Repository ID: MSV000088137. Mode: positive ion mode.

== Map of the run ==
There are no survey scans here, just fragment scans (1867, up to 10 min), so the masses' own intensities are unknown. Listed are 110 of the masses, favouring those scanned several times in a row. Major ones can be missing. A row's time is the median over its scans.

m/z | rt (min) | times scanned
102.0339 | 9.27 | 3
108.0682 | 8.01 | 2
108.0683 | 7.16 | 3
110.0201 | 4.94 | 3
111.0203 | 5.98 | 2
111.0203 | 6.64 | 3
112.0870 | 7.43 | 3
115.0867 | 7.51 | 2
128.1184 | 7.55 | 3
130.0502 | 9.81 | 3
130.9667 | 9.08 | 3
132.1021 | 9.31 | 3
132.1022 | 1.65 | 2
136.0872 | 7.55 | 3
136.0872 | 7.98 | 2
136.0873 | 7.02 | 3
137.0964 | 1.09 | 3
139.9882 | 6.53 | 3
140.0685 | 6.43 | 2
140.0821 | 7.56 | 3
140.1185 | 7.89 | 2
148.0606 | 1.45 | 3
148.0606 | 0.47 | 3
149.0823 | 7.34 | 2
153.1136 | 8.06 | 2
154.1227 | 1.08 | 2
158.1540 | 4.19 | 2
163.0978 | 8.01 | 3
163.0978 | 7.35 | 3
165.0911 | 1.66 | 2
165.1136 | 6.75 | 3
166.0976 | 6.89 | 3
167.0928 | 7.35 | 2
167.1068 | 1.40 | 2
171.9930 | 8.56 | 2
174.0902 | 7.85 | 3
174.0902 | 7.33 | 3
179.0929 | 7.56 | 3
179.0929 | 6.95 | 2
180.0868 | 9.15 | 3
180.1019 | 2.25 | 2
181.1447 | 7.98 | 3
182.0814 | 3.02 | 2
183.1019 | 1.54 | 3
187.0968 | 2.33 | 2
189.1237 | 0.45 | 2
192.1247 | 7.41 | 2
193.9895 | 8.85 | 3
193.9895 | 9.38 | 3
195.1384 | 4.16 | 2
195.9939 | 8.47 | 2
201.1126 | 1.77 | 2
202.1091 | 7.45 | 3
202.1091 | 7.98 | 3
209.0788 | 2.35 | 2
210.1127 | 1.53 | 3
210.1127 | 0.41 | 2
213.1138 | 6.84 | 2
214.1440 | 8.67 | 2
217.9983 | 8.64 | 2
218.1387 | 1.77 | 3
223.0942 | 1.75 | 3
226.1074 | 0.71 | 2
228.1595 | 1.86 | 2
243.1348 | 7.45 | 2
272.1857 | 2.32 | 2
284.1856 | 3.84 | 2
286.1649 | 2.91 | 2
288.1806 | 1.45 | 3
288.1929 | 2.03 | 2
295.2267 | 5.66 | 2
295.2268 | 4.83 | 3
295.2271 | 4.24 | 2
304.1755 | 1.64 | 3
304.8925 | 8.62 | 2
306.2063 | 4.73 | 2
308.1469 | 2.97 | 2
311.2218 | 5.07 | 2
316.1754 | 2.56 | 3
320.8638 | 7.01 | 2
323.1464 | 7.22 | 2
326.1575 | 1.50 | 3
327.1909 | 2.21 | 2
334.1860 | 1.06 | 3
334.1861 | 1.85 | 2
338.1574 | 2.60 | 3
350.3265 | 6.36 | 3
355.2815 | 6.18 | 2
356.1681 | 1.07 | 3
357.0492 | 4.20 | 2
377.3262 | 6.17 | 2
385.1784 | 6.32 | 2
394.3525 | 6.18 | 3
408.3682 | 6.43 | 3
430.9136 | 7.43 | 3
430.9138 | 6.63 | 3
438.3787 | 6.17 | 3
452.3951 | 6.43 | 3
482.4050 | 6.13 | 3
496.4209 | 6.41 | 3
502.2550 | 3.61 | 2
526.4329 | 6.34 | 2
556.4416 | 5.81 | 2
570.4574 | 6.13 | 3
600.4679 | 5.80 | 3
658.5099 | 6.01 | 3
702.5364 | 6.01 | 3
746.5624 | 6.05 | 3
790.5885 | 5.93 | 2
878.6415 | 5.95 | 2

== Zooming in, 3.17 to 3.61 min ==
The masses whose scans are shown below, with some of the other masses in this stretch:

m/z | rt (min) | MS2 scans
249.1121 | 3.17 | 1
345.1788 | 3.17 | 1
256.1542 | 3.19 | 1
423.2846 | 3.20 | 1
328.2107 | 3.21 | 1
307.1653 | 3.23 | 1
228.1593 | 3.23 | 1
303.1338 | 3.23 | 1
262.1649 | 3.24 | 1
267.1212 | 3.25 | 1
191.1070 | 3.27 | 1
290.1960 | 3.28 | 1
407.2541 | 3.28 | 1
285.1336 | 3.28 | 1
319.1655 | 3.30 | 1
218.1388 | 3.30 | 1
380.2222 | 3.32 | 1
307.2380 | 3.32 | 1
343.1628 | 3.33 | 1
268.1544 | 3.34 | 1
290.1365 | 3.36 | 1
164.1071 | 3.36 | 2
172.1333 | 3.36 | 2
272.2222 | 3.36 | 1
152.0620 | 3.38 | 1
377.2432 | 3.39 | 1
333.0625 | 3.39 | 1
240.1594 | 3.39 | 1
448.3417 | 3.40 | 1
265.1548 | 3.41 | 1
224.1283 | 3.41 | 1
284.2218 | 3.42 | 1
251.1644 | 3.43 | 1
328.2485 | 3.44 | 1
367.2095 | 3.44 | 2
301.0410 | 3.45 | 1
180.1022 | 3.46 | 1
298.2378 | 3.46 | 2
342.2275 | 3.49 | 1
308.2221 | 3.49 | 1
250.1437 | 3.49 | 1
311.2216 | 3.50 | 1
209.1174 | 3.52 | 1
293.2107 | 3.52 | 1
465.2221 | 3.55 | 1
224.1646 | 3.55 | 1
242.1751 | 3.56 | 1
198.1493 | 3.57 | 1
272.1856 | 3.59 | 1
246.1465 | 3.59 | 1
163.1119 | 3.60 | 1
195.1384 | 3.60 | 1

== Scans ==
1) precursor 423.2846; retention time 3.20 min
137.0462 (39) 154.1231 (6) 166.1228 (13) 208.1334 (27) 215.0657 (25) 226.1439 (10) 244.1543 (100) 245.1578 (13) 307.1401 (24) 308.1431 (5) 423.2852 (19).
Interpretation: Low-mass fragments fit 166.1228 C10H16NO+, 154.1231 C9H16NO+, 137.0462 C5H5N4O+.

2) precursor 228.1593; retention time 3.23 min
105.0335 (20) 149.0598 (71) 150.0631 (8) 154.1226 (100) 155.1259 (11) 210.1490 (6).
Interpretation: Likely formula C12H21NO3 ([M+H]+, ion C12H22NO3+).
Fragment ions:
m/z 105.0335 C7H5O+
m/z 154.1226 C9H16NO+
m/z 210.1490 C12H20NO2+
Structure candidates for C12H21NO3 [M+H]+, most likely first:
2-[1-[(propanoylamino)methyl]cyclohexyl]acetic acid, CCC(=O)NCC1(CC(=O)O)CCCCC1 41%
not listed 59%

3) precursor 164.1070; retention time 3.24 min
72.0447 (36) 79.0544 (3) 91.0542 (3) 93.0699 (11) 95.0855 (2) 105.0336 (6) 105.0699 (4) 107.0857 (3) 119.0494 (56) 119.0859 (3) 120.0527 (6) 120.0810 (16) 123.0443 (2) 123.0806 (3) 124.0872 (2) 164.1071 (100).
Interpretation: Likely formula C10H13NO ([M+H]+, ion C10H14NO+).
Fragment ions:
m/z 72.0447 C3H6NO+
m/z 79.0544 C6H7+
m/z 91.0542 C7H7+
m/z 93.0699 C7H9+
m/z 95.0855 C7H11+
m/z 105.0336 C7H5O+
m/z 105.0699 C8H9+
m/z 107.0857 C8H11+
m/z 119.0494 C8H7O+
m/z 119.0859 C9H11+
m/z 120.0810 C8H10N+
m/z 123.0806 C8H11O+
m/z 164.1071 precursor

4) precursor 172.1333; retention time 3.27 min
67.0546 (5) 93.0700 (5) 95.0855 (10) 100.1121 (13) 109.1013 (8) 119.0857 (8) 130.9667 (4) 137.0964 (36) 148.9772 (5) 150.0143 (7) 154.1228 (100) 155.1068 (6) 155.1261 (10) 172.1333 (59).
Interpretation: [M+H]+ of C9H17NO2. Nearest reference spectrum gabapentin, NCC1(CC(=O)O)CCCCC1; the fit is partial, so an isomer is as likely. Belongs to Organic acids and derivatives / Carboxylic acids and derivatives.
Fragment ions:
m/z 67.0546 C5H7+
m/z 93.0700 C7H9+
m/z 95.0855 C7H11+
m/z 109.1013 C8H13+
m/z 119.0857 C9H11+
m/z 137.0964 C9H13O+
m/z 154.1228 C9H16NO+
m/z 155.1068 C9H15O2+
m/z 172.1333 precursor

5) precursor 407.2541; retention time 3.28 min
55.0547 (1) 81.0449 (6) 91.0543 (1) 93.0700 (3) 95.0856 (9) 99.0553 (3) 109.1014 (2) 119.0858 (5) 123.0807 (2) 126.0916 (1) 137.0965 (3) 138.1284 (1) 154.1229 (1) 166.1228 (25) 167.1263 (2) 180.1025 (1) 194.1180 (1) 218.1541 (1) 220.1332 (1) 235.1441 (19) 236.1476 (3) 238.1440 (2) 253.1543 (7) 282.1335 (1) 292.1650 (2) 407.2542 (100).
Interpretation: Ion formula probably C22H35N2O5+.
Fragment ions:
m/z 55.0547 C4H7+
m/z 81.0449 C4H5N2+
m/z 91.0543 C7H7+
m/z 93.0700 C7H9+
m/z 95.0856 C7H11+
m/z 99.0553 C4H7N2O+
m/z 109.1014 C8H13+
m/z 119.0858 C9H11+
m/z 123.0807 C8H11O+
m/z 126.0916 C7H12NO+
m/z 137.0965 C9H13O+
m/z 138.1284 C9H16N+
m/z 154.1229 C9H16NO+
m/z 166.1228 C10H16NO+
m/z 180.1025 C10H14NO2+
m/z 194.1180 C11H16NO2+
m/z 218.1541 C14H20NO+
m/z 220.1332 C13H18NO2+
m/z 235.1441 C13H19N2O2+
m/z 238.1440 C13H20NO3+
m/z 253.1543 C13H21N2O3+
m/z 282.1335 C14H20NO5+
m/z 407.2542 precursor

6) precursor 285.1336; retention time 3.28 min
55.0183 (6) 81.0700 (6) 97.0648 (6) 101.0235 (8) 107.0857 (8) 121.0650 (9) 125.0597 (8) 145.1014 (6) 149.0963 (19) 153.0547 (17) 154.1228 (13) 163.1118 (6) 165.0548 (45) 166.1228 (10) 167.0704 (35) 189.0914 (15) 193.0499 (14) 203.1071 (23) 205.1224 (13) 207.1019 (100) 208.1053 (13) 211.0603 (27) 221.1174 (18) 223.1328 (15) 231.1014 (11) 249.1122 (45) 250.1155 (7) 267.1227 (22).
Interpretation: Likely formula C14H20O6 ([M+H]+, ion C14H21O6+).
Fragment ions:
m/z 55.0183 C3H3O+
m/z 81.0700 C6H9+
m/z 97.0648 C6H9O+
m/z 101.0235 C4H5O3+
m/z 107.0857 C8H11+
m/z 121.0650 C8H9O+
m/z 125.0597 C7H9O2+
m/z 145.1014 C11H13+
m/z 149.0963 C10H13O+
m/z 153.0547 C8H9O3+
m/z 163.1118 C11H15O+
m/z 165.0548 C9H9O3+
m/z 167.0704 C9H11O3+
m/z 189.0914 C12H13O2+
m/z 203.1071 C13H15O2+
m/z 205.1224 C13H17O2+
m/z 207.1019 C12H15O3+
m/z 211.0603 C10H11O5+
m/z 221.1174 C13H17O3+
m/z 223.1328 C13H19O3+
m/z 231.1014 C14H15O3+
m/z 249.1122 C14H17O4+
m/z 267.1227 C14H19O5+
Structure candidates for C14H20O6 [M+H]+, most likely first:
Cc1c(CCCC(C)O)oc(CCC(=O)O)c1C(=O)O 21%
not listed 79%

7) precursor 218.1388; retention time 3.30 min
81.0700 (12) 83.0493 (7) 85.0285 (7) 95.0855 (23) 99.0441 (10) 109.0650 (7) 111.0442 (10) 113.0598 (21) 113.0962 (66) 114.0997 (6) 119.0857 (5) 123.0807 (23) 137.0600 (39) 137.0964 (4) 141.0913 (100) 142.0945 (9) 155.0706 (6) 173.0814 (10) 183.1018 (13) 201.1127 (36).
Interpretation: Ion formula C10H20NO4+; adduct and structure open.
Fragment ions:
m/z 81.0700 C6H9+
m/z 83.0493 C5H7O+
m/z 85.0285 C4H5O2+
m/z 95.0855 C7H11+
m/z 99.0441 C5H7O2+
m/z 109.0650 C7H9O+
m/z 111.0442 C6H7O2+
m/z 113.0598 C6H9O2+
m/z 113.0962 C7H13O+
m/z 119.0857 C9H11+
m/z 123.0807 C8H11O+
m/z 137.0600 C8H9O2+
m/z 137.0964 C9H13O+
m/z 141.0913 C8H13O2+
m/z 155.0706 C8H11O3+
m/z 173.0814 C8H13O4+
m/z 183.1018 C10H15O3+
m/z 201.1127 C10H17O4+

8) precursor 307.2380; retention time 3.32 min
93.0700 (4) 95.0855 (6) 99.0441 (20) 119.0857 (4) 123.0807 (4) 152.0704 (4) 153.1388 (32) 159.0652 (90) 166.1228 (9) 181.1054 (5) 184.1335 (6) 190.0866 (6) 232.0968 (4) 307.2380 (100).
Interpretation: Ion formula probably C18H31N2O2+. Another ion of the same compound would help confirm this.

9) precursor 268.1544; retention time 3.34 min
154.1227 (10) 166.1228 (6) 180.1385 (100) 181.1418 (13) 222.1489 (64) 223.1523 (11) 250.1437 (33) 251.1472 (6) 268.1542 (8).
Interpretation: Likely formula C14H21NO4 ([M+H]+, ion C14H22NO4+). Likely class: Carboxylic acids and derivatives.
Fragment ions:
m/z 154.1227 C9H16NO+
m/z 166.1228 C10H16NO+
m/z 180.1385 C11H18NO+
m/z 222.1489 C13H20NO2+
m/z 250.1437 C14H20NO3+
m/z 268.1542 precursor

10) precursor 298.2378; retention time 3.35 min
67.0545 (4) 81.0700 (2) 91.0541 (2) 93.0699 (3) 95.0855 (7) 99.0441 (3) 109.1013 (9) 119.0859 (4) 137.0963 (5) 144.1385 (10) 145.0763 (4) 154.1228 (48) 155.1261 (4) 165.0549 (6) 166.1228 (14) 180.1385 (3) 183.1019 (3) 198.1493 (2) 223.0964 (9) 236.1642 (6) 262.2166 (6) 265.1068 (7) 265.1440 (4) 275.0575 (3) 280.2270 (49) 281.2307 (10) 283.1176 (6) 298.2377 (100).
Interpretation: Likely formula C17H31NO3 ([M+H]+, ion C17H32NO3+).
Fragment ions:
m/z 67.0545 C5H7+
m/z 81.0700 C6H9+
m/z 91.0541 C7H7+
m/z 93.0699 C7H9+
m/z 95.0855 C7H11+
m/z 99.0441 C5H7O2+
m/z 109.1013 C8H13+
m/z 119.0859 C9H11+
m/z 137.0963 C9H13O+
m/z 144.1385 C8H18NO+
m/z 154.1228 C9H16NO+
m/z 166.1228 C10H16NO+
m/z 180.1385 C11H18NO+
m/z 183.1019 C10H15O3+
m/z 198.1493 C11H20NO2+
m/z 236.1642 C14H22NO2+
m/z 262.2166 C17H28NO+
m/z 280.2270 C17H30NO2+
m/z 298.2377 precursor

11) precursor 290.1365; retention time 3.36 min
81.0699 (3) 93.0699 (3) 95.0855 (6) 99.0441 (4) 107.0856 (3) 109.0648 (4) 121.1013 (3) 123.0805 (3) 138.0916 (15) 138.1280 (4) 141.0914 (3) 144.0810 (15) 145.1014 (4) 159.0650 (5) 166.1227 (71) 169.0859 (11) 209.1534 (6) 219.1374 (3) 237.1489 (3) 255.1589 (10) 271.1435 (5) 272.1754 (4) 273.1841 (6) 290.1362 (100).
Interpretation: Elutes with scan 9, and together they fit one molecule, C14H21NO4, as [M+H]+ there and [M+Na]+ here. The ion is then C14H21NNaO4+.
Fragment ions:
m/z 81.0699 C6H9+
m/z 93.0699 C7H9+
m/z 95.0855 C7H11+
m/z 99.0441 C5H7O2+
m/z 107.0856 C8H11+
m/z 109.0648 C7H9O+
m/z 121.1013 C9H13+
m/z 123.0805 C8H11O+
m/z 138.0916 C8H12NO+
m/z 138.1280 C9H16N+
m/z 141.0914 C8H13O2+
m/z 144.0810 C10H10N+
m/z 145.1014 C11H13+
m/z 159.0650 C7H11O4+
m/z 166.1227 C10H16NO+
m/z 169.0859 C9H13O3+
m/z 209.1534 C13H21O2+
m/z 219.1374 C14H19O2+
m/z 237.1489 C14H21O3+
m/z 290.1362 precursor

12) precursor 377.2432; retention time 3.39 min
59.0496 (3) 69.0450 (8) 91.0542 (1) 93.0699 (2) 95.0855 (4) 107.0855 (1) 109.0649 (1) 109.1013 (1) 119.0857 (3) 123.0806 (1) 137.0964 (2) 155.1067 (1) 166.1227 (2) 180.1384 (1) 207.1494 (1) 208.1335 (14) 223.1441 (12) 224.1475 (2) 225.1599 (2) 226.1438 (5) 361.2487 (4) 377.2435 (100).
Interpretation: Ion formula C21H33N2O4+; adduct and structure open.
Fragment ions:
m/z 59.0496 C3H7O+
m/z 69.0450 C3H5N2+
m/z 91.0542 C7H7+
m/z 93.0699 C7H9+
m/z 95.0855 C7H11+
m/z 107.0855 C8H11+
m/z 109.0649 C7H9O+
m/z 109.1013 C8H13+
m/z 119.0857 C9H11+
m/z 123.0806 C8H11O+
m/z 137.0964 C9H13O+
m/z 155.1067 C9H15O2+
m/z 166.1227 C10H16NO+
m/z 180.1384 C11H18NO+
m/z 207.1494 C12H19N2O+
m/z 208.1335 C12H18NO2+
m/z 223.1441 C12H19N2O2+
m/z 225.1599 C12H21N2O2+
m/z 226.1438 C12H20NO3+
m/z 377.2435 precursor

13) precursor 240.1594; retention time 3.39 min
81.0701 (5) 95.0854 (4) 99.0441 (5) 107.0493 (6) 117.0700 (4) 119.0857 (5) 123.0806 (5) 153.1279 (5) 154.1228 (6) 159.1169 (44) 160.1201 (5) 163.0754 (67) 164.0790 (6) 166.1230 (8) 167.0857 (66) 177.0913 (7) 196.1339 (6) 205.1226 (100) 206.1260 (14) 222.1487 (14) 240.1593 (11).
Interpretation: Ion formula C13H22NO3+; adduct and structure open. Likely class: Phenylpropanoic acids.
Fragment ions:
m/z 81.0701 C6H9+
m/z 95.0854 C7H11+
m/z 99.0441 C5H7O2+
m/z 107.0493 C7H7O+
m/z 117.0700 C9H9+
m/z 119.0857 C9H11+
m/z 123.0806 C8H11O+
m/z 153.1279 C10H17O+
m/z 154.1228 C9H16NO+
m/z 159.1169 C12H15+
m/z 163.0754 C10H11O2+
m/z 166.1230 C10H16NO+
m/z 177.0913 C11H13O2+
m/z 196.1339 C11H18NO2+
m/z 205.1226 C13H17O2+
m/z 222.1487 C13H20NO2+
m/z 240.1593 precursor

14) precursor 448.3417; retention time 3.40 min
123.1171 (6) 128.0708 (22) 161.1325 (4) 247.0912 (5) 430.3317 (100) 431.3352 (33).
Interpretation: Ion formula C27H46NO4+; adduct and structure open.
Fragment ions:
m/z 123.1171 C9H15+
m/z 128.0708 C6H10NO2+
m/z 161.1325 C12H17+
m/z 430.3317 C27H44NO3+

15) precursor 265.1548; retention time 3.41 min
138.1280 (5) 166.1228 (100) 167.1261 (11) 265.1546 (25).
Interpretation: Ion formula probably C14H21N2O3+.
Fragment ions:
m/z 138.1280 C9H16N+
m/z 166.1228 C10H16NO+
m/z 265.1546 precursor

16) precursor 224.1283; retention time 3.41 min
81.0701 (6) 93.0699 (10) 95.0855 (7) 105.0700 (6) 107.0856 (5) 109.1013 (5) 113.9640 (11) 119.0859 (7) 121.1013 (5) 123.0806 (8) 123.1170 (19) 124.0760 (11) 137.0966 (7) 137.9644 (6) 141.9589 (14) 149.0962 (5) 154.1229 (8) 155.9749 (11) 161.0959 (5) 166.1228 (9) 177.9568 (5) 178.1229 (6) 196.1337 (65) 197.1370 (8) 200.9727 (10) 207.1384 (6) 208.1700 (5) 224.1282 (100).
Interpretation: Ion formula C12H18NO3+; adduct and structure open.
Fragment ions:
m/z 81.0701 C6H9+
m/z 93.0699 C7H9+
m/z 95.0855 C7H11+
m/z 105.0700 C8H9+
m/z 107.0856 C8H11+
m/z 109.1013 C8H13+
m/z 119.0859 C9H11+
m/z 121.1013 C9H13+
m/z 123.0806 C8H11O+
m/z 123.1170 C9H15+
m/z 124.0760 C7H10NO+
m/z 137.0966 C9H13O+
m/z 149.0962 C10H13O+
m/z 154.1229 C9H16NO+
m/z 161.0959 C11H13O+
m/z 166.1228 C10H16NO+
m/z 178.1229 C11H16NO+
m/z 196.1337 C11H18NO2+
m/z 224.1282 precursor

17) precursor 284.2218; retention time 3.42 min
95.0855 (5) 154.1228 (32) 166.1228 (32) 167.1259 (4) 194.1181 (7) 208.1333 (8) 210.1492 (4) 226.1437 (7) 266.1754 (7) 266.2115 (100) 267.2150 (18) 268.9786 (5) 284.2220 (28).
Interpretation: Ion formula C16H30NO3+; adduct and structure open.
Fragment ions:
m/z 95.0855 C7H11+
m/z 154.1228 C9H16NO+
m/z 166.1228 C10H16NO+
m/z 210.1492 C12H20NO2+
m/z 226.1437 C12H20NO3+
m/z 266.2115 C16H28NO2+
m/z 284.2220 precursor

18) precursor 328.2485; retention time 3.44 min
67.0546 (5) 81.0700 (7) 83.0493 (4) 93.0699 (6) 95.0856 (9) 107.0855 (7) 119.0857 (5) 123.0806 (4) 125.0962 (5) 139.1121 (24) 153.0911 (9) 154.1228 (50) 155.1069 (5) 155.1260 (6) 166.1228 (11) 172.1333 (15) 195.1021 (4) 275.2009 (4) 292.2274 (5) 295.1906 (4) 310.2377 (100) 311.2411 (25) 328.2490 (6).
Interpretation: Likely formula C18H33NO4 ([M+H]+, ion C18H34NO4+).
Fragment ions:
m/z 67.0546 C5H7+
m/z 81.0700 C6H9+
m/z 83.0493 C5H7O+
m/z 93.0699 C7H9+
m/z 95.0856 C7H11+
m/z 107.0855 C8H11+
m/z 119.0857 C9H11+
m/z 123.0806 C8H11O+
m/z 125.0962 C8H13O+
m/z 139.1121 C9H15O+
m/z 153.0911 C9H13O2+
m/z 154.1228 C9H16NO+
m/z 155.1069 C9H15O2+
m/z 166.1228 C10H16NO+
m/z 172.1333 C9H18NO2+
m/z 275.2009 C18H27O2+
m/z 292.2274 C18H30NO2+
m/z 310.2377 C18H32NO3+
m/z 328.2490 precursor

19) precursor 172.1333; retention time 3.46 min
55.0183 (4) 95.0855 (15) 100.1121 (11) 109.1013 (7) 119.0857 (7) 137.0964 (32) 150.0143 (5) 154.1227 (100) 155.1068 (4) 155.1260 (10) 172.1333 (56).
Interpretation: Putatively gabapentin (C9H17NO2, [M+H]+): NCC1(CC(=O)O)CCCCC1. (Carboxylic acids and derivatives).
Fragment ions:
m/z 55.0183 C3H3O+
m/z 95.0855 C7H11+
m/z 109.1013 C8H13+
m/z 119.0857 C9H11+
m/z 137.0964 C9H13O+
m/z 154.1227 C9H16NO+
m/z 155.1068 C9H15O2+
m/z 172.1333 precursor

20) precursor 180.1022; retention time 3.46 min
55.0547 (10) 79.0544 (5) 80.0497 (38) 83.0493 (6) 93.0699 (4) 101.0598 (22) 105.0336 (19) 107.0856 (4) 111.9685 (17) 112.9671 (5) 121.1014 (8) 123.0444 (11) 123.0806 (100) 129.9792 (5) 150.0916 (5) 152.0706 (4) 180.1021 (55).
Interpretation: Ion formula C10H14NO2+; adduct and structure open.
Fragment ions:
m/z 55.0547 C4H7+
m/z 79.0544 C6H7+
m/z 80.0497 C5H6N+
m/z 83.0493 C5H7O+
m/z 93.0699 C7H9+
m/z 101.0598 C5H9O2+
m/z 105.0336 C7H5O+
m/z 107.0856 C8H11+
m/z 121.1014 C9H13+
m/z 123.0444 C7H7O2+
m/z 123.0806 C8H11O+
m/z 150.0916 C9H12NO+
m/z 152.0706 C8H10NO2+
m/z 180.1021 precursor
Structure candidates for C10H14NO2 [M]+, most likely first:
carboxybutylpyridinium, O=C(O)CCCC[n+]1ccccc1 15%
not listed 85%

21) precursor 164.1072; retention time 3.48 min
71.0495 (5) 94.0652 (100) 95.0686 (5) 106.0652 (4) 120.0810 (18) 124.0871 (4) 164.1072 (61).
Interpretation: Likely formula C10H13NO ([M+H]+, ion C10H14NO+).
Fragment ions:
m/z 71.0495 C4H7O+
m/z 94.0652 C6H8N+
m/z 106.0652 C7H8N+
m/z 120.0810 C8H10N+
m/z 164.1072 precursor

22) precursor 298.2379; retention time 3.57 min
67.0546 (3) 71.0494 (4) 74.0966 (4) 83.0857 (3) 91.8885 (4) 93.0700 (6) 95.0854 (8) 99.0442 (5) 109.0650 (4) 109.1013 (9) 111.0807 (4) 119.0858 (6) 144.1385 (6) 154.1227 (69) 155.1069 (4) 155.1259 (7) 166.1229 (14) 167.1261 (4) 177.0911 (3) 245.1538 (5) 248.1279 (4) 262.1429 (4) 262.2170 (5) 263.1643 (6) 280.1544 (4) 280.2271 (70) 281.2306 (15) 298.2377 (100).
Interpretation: Likely formula C17H31NO3 ([M+H]+, ion C17H32NO3+).
Fragment ions:
m/z 67.0546 C5H7+
m/z 71.0494 C4H7O+
m/z 74.0966 C4H12N+
m/z 83.0857 C6H11+
m/z 93.0700 C7H9+
m/z 95.0854 C7H11+
m/z 99.0442 C5H7O2+
m/z 109.0650 C7H9O+
m/z 109.1013 C8H13+
m/z 111.0807 C7H11O+
m/z 119.0858 C9H11+
m/z 144.1385 C8H18NO+
m/z 154.1227 C9H16NO+
m/z 155.1069 C9H15O2+
m/z 166.1229 C10H16NO+
m/z 262.2170 C17H28NO+
m/z 280.2271 C17H30NO2+
m/z 298.2377 precursor

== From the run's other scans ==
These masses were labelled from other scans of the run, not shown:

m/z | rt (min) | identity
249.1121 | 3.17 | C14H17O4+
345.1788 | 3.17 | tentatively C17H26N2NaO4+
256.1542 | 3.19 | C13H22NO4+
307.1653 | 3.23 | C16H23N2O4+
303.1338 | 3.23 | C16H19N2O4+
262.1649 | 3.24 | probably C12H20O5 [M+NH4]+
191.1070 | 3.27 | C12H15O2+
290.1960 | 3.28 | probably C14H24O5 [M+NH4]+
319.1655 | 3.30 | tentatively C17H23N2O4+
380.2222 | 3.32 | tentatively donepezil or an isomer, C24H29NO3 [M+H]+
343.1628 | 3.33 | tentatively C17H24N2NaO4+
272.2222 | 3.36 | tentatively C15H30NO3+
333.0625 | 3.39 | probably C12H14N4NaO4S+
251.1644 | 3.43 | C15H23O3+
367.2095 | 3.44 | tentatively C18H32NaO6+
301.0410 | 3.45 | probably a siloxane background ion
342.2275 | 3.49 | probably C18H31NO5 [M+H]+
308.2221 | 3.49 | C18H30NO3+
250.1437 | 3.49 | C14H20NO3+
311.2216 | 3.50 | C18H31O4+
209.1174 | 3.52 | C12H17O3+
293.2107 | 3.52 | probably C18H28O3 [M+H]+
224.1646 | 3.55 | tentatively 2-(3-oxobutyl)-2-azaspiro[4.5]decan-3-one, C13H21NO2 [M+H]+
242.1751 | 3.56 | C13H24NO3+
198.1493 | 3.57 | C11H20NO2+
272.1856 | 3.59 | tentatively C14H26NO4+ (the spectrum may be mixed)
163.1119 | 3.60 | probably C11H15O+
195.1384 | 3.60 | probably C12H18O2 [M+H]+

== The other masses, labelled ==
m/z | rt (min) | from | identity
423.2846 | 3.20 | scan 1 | unknown
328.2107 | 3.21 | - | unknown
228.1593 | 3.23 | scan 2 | probably C12H21NO3 [M+H]+
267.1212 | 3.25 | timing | probably [M+Na]+ of the molecule that gives 262.1649 (C12H20O5)
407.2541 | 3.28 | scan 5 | tentatively C22H35N2O5+
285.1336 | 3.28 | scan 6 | probably C14H20O6 [M+H]+
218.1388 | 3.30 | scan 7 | C10H20NO4+
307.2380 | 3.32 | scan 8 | tentatively C18H31N2O2+
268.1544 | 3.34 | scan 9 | probably C14H21NO4 [M+H]+
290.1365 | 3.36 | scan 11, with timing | probably [M+Na]+ of the molecule that gives 268.1544 (C14H21NO4)
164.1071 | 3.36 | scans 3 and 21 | probably C10H13NO [M+H]+
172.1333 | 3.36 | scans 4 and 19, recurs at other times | putatively gabapentin, C9H17NO2 [M+H]+ (perhaps background, or a peak's tail)
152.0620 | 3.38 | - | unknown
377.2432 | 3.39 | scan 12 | C21H33N2O4+
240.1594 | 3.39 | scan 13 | C13H22NO3+
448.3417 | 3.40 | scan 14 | C27H46NO4+
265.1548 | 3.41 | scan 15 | tentatively C14H21N2O3+
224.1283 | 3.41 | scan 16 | C12H18NO3+
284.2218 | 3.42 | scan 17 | C16H30NO3+
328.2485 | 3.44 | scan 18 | probably C18H33NO4 [M+H]+
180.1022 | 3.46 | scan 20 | C10H14NO2+
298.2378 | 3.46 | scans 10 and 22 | probably C17H31NO3 [M+H]+
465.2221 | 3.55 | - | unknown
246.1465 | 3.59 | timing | probably [M+Na]+ of the molecule that gives 224.1646 (tentatively 2-(3-oxobutyl)-2-azaspiro[4.5]decan-3-one)

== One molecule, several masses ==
- At 3.24 min, 2 masses probably come from one molecule, C12H20O5: 262.1649 [M+NH4]+ and 267.1212 [M+Na]+.
- At 3.34 min, 2 masses probably come from one molecule, C14H21NO4: 268.1544 [M+H]+ and 290.1365 [M+Na]+.
- At 3.55 min, 2 masses probably come from one molecule, tentatively 2-(3-oxobutyl)-2-azaspiro[4.5]decan-3-one (C13H21NO2): 224.1646 [M+H]+ and 246.1465 [M+Na]+.